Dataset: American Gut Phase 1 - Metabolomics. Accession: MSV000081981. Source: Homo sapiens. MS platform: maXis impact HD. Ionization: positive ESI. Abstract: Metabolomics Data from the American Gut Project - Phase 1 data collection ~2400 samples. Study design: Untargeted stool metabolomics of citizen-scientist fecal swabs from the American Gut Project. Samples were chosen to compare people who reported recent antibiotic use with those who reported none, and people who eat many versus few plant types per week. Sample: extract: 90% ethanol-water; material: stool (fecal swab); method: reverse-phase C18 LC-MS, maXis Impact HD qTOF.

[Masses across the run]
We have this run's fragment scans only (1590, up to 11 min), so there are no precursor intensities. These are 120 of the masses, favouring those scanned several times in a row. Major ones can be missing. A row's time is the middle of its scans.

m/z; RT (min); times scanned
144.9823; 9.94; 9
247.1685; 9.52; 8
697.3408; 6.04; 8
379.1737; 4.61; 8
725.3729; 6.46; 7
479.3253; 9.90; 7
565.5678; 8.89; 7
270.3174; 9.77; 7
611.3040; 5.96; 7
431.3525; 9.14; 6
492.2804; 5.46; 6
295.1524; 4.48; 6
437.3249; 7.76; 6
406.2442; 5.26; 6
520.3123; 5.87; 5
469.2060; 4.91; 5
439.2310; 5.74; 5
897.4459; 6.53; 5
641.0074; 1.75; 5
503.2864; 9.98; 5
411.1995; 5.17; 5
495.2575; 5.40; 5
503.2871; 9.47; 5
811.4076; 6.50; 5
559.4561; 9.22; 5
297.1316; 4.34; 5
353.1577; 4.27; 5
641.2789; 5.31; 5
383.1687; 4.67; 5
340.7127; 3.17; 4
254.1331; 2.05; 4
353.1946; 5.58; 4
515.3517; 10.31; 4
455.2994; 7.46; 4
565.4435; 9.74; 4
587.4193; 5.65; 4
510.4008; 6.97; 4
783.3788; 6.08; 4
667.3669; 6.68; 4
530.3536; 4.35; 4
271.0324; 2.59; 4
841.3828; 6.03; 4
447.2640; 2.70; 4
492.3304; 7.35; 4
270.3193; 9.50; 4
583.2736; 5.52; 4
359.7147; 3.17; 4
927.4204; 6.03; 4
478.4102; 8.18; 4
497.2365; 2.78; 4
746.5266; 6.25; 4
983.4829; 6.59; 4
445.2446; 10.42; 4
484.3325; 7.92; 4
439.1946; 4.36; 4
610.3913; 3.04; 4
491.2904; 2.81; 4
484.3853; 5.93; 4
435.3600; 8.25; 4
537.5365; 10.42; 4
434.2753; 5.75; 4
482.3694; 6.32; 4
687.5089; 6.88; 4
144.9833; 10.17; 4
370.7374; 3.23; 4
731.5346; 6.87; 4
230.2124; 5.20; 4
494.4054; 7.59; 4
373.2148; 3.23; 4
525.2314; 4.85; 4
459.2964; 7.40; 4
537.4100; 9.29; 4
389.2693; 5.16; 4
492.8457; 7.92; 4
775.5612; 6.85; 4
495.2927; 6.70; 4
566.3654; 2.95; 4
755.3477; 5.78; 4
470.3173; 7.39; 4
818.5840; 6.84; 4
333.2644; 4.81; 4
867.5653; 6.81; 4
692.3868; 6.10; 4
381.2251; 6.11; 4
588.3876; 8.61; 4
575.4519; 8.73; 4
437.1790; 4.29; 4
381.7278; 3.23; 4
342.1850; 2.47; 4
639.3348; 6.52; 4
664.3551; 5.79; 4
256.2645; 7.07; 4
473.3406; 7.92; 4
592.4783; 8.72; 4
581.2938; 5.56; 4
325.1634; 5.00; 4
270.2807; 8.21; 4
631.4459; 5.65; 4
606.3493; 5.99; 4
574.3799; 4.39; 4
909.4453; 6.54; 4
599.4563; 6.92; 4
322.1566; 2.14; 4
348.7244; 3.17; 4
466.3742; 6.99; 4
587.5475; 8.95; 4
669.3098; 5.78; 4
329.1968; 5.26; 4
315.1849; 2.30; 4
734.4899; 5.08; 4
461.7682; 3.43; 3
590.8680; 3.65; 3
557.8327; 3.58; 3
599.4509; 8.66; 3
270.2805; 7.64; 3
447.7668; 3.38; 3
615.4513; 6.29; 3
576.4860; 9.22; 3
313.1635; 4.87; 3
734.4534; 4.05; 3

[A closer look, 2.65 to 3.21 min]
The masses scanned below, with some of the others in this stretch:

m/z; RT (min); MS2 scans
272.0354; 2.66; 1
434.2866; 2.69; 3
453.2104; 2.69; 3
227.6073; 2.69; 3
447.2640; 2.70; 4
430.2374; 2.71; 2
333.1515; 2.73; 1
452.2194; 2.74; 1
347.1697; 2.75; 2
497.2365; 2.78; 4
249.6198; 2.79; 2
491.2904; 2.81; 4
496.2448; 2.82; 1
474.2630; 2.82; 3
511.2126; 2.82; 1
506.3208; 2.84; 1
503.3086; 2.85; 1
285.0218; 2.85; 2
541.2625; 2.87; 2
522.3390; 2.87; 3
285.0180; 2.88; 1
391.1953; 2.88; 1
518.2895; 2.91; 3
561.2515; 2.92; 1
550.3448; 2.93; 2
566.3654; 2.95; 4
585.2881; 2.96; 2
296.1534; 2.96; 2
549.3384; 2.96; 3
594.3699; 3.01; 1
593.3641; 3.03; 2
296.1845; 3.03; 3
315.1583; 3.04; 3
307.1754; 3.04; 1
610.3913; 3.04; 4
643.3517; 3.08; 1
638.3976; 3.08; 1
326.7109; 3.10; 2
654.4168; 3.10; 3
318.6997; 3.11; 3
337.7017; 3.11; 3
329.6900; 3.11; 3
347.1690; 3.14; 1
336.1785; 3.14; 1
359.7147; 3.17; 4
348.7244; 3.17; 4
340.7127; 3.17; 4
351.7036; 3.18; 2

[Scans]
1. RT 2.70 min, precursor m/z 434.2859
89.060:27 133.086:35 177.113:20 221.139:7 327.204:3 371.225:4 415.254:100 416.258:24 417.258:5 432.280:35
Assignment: Fragments with one fitting formula: 89.060 C4H9O2+. Possible markers: 89.060 (polyethylene glycol unit).

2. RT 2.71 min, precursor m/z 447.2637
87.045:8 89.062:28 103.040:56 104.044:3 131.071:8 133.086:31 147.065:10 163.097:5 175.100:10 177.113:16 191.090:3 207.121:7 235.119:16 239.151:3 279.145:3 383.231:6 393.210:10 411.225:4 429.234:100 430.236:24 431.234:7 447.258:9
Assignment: Fragments with one fitting formula: 131.071 C6H11O3+, 103.040 C4H7O3+, 87.045 C4H7O2+.

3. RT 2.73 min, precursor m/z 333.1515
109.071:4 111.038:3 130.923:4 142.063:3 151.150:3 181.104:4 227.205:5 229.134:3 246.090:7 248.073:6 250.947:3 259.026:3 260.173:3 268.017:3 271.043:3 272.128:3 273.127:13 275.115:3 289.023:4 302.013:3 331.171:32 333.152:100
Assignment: Ion formula probably C13H26NaO8+. This ion alone may not settle the call.

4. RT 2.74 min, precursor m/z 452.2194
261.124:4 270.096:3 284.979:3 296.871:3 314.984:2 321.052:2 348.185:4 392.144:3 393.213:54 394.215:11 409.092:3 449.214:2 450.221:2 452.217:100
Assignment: Candidate ion formulas, none certain: C23H35NO6P+, score 0.17.

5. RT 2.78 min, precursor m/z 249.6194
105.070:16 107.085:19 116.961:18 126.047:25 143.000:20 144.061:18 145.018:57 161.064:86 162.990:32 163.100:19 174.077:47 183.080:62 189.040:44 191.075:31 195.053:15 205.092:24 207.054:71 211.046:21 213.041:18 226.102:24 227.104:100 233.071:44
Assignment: No confident match or formula.

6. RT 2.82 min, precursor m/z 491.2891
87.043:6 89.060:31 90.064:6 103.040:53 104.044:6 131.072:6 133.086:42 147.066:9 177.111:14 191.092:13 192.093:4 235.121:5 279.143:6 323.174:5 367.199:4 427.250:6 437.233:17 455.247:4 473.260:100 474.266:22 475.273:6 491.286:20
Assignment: Ion formula probably C28H44O5P+. This spectrum alone may not be enough to confirm it.

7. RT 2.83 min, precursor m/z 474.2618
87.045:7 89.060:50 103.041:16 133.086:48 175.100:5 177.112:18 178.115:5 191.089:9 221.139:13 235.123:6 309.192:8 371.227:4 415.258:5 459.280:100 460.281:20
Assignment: Fragments with one fitting formula: 89.060 C4H9O2+. Possible markers: 89.060 (polyethylene glycol unit).

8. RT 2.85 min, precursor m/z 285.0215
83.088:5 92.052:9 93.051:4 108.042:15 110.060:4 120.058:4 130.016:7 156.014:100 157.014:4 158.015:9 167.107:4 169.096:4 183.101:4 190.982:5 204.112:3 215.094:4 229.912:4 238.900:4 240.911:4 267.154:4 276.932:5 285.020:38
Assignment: Ion formula C10H10ClN4O2S+; adduct and structure open. A better scan would help confirm this. Some main peaks are unassigned, so the spectrum may be mixed.

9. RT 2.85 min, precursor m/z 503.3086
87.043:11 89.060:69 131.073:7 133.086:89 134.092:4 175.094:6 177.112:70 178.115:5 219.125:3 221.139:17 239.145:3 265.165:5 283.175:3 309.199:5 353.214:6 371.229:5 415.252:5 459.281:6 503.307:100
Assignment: Peaks explained: 221.139 C10H21O5+, 177.112 C8H17O4+, 89.060 C4H9O2+, 87.043 C4H7O2+. Level 3: C22H46O12 | [M+H]+ | undecaethylene glycol or isomer | OCCOCCOCCOCCOCCOCCOCCOCCOCCOCCOCCO

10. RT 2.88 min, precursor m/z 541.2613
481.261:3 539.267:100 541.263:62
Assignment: Comes out with scan 9, and together they fit one molecule, C22H46O12, as [M+H]+ there and [M+K]+ here. So this ion is probably C22H46KO12+.

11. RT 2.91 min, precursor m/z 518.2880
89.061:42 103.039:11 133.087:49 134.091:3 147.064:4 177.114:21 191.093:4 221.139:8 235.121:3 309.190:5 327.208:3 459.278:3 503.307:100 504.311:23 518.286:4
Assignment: Fragments with one fitting formula: 103.039 C4H7O3+, 89.061 C4H9O2+. Possible markers: 89.061 (polyethylene glycol unit).

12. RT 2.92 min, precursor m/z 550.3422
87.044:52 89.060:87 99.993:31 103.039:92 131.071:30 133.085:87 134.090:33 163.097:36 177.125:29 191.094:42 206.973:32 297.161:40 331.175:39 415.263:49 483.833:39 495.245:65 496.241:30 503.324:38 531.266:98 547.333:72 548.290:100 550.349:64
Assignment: Fragments with one fitting formula: 103.039 C4H7O3+, 89.060 C4H9O2+, 87.044 C4H7O2+. Possible markers: 89.060 (polyethylene glycol unit).

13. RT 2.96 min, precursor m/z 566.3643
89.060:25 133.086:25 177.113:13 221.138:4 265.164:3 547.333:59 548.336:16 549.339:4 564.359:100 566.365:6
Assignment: Fragments with one fitting formula: 89.060 C4H9O2+. Possible markers: 89.060 (polyethylene glycol unit).

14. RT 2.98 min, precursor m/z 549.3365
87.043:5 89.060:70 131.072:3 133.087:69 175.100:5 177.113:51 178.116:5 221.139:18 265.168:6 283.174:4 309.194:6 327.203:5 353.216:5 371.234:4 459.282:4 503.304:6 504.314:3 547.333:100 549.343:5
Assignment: Fragments with one fitting formula: 89.060 C4H9O2+, 87.043 C4H7O2+. Possible markers: 89.060 (polyethylene glycol unit).

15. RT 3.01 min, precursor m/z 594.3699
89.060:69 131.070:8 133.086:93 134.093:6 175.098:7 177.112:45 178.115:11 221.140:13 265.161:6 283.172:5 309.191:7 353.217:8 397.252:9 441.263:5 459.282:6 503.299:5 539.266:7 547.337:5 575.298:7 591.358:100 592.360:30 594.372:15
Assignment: Ion C25H56NO14+, likely [M+NH4]+ of C25H52O14; structure open. Class: Organooxygen compounds.
Candidates for C25H52O14 [M+NH4]+, with the chance of each:
  OCCOCCOCCOCCOCCOCCOCCOCCOCCOCCOCCOCCOCO (in silico), p=0.08
  OCCOCCOCCOCCOCCOCCOCCOCCOCCOCCOCCOCC(O)CO (in silico), p=0.05
  other, p=0.87

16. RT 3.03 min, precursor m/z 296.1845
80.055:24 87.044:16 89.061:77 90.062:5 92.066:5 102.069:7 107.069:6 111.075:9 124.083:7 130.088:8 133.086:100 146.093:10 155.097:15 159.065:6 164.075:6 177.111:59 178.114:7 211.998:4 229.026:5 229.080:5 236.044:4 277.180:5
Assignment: Fragments with one fitting formula: 89.061 C4H9O2+, 87.044 C4H7O2+. Possible markers: 89.061 (polyethylene glycol unit).

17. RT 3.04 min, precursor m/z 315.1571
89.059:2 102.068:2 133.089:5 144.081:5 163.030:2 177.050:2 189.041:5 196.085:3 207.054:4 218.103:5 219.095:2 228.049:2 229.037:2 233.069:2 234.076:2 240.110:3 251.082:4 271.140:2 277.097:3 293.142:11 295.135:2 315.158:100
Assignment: Ion formula probably C19H23O4+. A better scan would help confirm this.

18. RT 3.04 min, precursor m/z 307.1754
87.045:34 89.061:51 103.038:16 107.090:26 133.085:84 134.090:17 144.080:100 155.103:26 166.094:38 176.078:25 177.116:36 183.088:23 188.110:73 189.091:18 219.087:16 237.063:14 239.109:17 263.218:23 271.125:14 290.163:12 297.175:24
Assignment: Fragments with one fitting formula: 144.080 C10H10N+, 103.038 C4H7O3+, 87.045 C4H7O2+.

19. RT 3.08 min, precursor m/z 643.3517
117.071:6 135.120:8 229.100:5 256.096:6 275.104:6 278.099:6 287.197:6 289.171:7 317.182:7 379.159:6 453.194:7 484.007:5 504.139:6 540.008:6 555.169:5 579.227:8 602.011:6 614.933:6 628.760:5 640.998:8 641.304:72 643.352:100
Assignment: Ion formula probably C27H56NaO15+. This ion alone may not settle the call.

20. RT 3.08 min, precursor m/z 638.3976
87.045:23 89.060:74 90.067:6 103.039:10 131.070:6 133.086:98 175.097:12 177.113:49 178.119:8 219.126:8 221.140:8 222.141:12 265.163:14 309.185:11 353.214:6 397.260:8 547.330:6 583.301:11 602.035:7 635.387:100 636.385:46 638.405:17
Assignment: Ion C27H60NO15+, likely [M+NH4]+ of C27H56O15; structure open. Class: Organooxygen compounds.
Candidates for C27H56O15 [M+NH4]+, with the chance of each:
  OCCOCCOCCOCCOCCOCCOCCOCCOCCOCCOCCOCCOCCOCO (in silico), p=0.06
  OCCOCCOCCOCCOCCOCCOCCOCCOCCOCCOCCOCCOCC(O)CO (in silico), p=0.05
  other, p=0.89

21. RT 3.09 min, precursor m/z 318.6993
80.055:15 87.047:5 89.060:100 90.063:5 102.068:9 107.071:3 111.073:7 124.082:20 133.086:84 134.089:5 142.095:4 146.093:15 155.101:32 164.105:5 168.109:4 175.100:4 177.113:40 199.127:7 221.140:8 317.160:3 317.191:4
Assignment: Fragments with one fitting formula: 89.060 C4H9O2+. Possible markers: 89.060 (polyethylene glycol unit).

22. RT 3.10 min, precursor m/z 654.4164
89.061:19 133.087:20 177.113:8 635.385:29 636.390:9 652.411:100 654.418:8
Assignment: [M+NH4]+ of C28H58O15; best candidate, uncertain: HO-PEG14-OH, OCCOCCOCCOCCOCCOCCOCCOCCOCCOCCOCCOCCOCCOCCO. What was isolated is the M+2 isotope of that ion.

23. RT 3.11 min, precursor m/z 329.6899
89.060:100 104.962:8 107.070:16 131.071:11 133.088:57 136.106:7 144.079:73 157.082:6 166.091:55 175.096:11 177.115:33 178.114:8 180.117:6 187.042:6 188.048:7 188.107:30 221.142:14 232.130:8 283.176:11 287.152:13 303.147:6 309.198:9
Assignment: Fragments with one fitting formula: 107.070 C4H11O3+, 89.060 C4H9O2+. Possible markers: 89.060 (polyethylene glycol unit).

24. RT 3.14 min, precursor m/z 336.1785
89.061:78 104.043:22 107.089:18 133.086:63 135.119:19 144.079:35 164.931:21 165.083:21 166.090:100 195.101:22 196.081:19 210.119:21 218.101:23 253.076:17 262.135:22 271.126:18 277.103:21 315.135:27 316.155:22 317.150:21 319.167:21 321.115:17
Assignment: Neutral losses: C3H9N to 277.103.

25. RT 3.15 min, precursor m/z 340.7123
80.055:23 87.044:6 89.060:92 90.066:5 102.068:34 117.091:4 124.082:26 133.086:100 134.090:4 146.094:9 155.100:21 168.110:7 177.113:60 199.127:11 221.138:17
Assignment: Fragments with one fitting formula: 89.060 C4H9O2+, 87.044 C4H7O2+. Possible markers: 89.060 (polyethylene glycol unit).

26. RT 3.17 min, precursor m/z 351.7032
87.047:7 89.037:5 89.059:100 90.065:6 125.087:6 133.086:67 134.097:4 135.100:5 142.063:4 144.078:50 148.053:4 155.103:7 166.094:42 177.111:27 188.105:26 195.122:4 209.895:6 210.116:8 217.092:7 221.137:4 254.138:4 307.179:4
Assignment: Fragments with one fitting formula: 89.059 C4H9O2+. Possible markers: 89.059 (polyethylene glycol unit).

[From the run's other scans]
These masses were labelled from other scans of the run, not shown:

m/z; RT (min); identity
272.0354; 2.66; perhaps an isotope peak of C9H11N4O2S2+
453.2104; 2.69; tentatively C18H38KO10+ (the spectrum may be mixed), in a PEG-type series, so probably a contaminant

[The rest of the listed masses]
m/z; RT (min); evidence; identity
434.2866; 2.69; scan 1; unknown
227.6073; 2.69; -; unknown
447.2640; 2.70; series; probably a PEG-type polymer or detergent, one of a series 44.026 Da apart in neutral mass
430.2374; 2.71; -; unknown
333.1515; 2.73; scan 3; tentatively C13H26NaO8+
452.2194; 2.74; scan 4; unknown
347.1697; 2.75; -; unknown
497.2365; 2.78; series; probably a PEG-type polymer or detergent, one of a series 44.026 Da apart in neutral mass
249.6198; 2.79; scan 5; unknown
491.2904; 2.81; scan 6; tentatively C28H44O5P+, in a PEG-type series, so probably a contaminant
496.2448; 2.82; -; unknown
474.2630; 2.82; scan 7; unknown
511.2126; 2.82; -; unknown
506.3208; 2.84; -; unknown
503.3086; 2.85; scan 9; tentatively undecaethylene glycol or an isomer, C22H46O12 [M+H]+, usually a lab contaminant
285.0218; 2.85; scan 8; probably C10H10ClN4O2S+ (the spectrum may be mixed)
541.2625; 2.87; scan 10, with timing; probably [M+K]+ of the molecule that gives 503.3086 (tentatively undecaethylene glycol or an isomer), usually a lab contaminant
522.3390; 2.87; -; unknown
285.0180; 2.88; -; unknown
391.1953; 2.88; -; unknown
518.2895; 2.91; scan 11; unknown
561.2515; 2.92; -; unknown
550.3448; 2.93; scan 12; unknown
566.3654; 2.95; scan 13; unknown
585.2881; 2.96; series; probably a PEG-type polymer or detergent, one of a series 44.026 Da apart in neutral mass
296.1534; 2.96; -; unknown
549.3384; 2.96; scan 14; unknown
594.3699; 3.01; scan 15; probably C25H52O14 [M+NH4]+
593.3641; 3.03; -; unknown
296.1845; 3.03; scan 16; unknown
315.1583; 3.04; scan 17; tentatively C19H23O4+
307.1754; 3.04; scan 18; unknown
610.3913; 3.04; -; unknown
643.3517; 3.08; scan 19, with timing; probably [M+Na]+ of the molecule that gives 638.3976 (C27H56O15)
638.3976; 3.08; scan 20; probably C27H56O15 [M+NH4]+
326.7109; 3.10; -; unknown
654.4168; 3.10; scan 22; perhaps an isotope peak of C28H62NO15+
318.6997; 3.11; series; probably a PEG-type polymer or detergent, one of a series 44.026 Da apart in neutral mass
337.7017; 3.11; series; probably a PEG-type polymer or detergent, one of a series 44.026 Da apart in neutral mass
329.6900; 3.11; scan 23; unknown
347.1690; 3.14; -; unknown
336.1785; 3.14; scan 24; unknown
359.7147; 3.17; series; probably a PEG-type polymer or detergent, one of a series 44.026 Da apart in neutral mass
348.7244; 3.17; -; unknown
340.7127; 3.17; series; probably a PEG-type polymer or detergent, one of a series 44.026 Da apart in neutral mass
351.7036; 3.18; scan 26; unknown

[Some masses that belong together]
- At 2.85 min, 2 masses probably come from one molecule, tentatively undecaethylene glycol or an isomer (C22H46O12), usually a lab contaminant: 503.3086 [M+H]+ and 541.2625 [M+K]+.
- At 3.08 min, 2 masses probably come from one molecule, C27H56O15: 638.3976 [M+NH4]+ and 643.3517 [M+Na]+.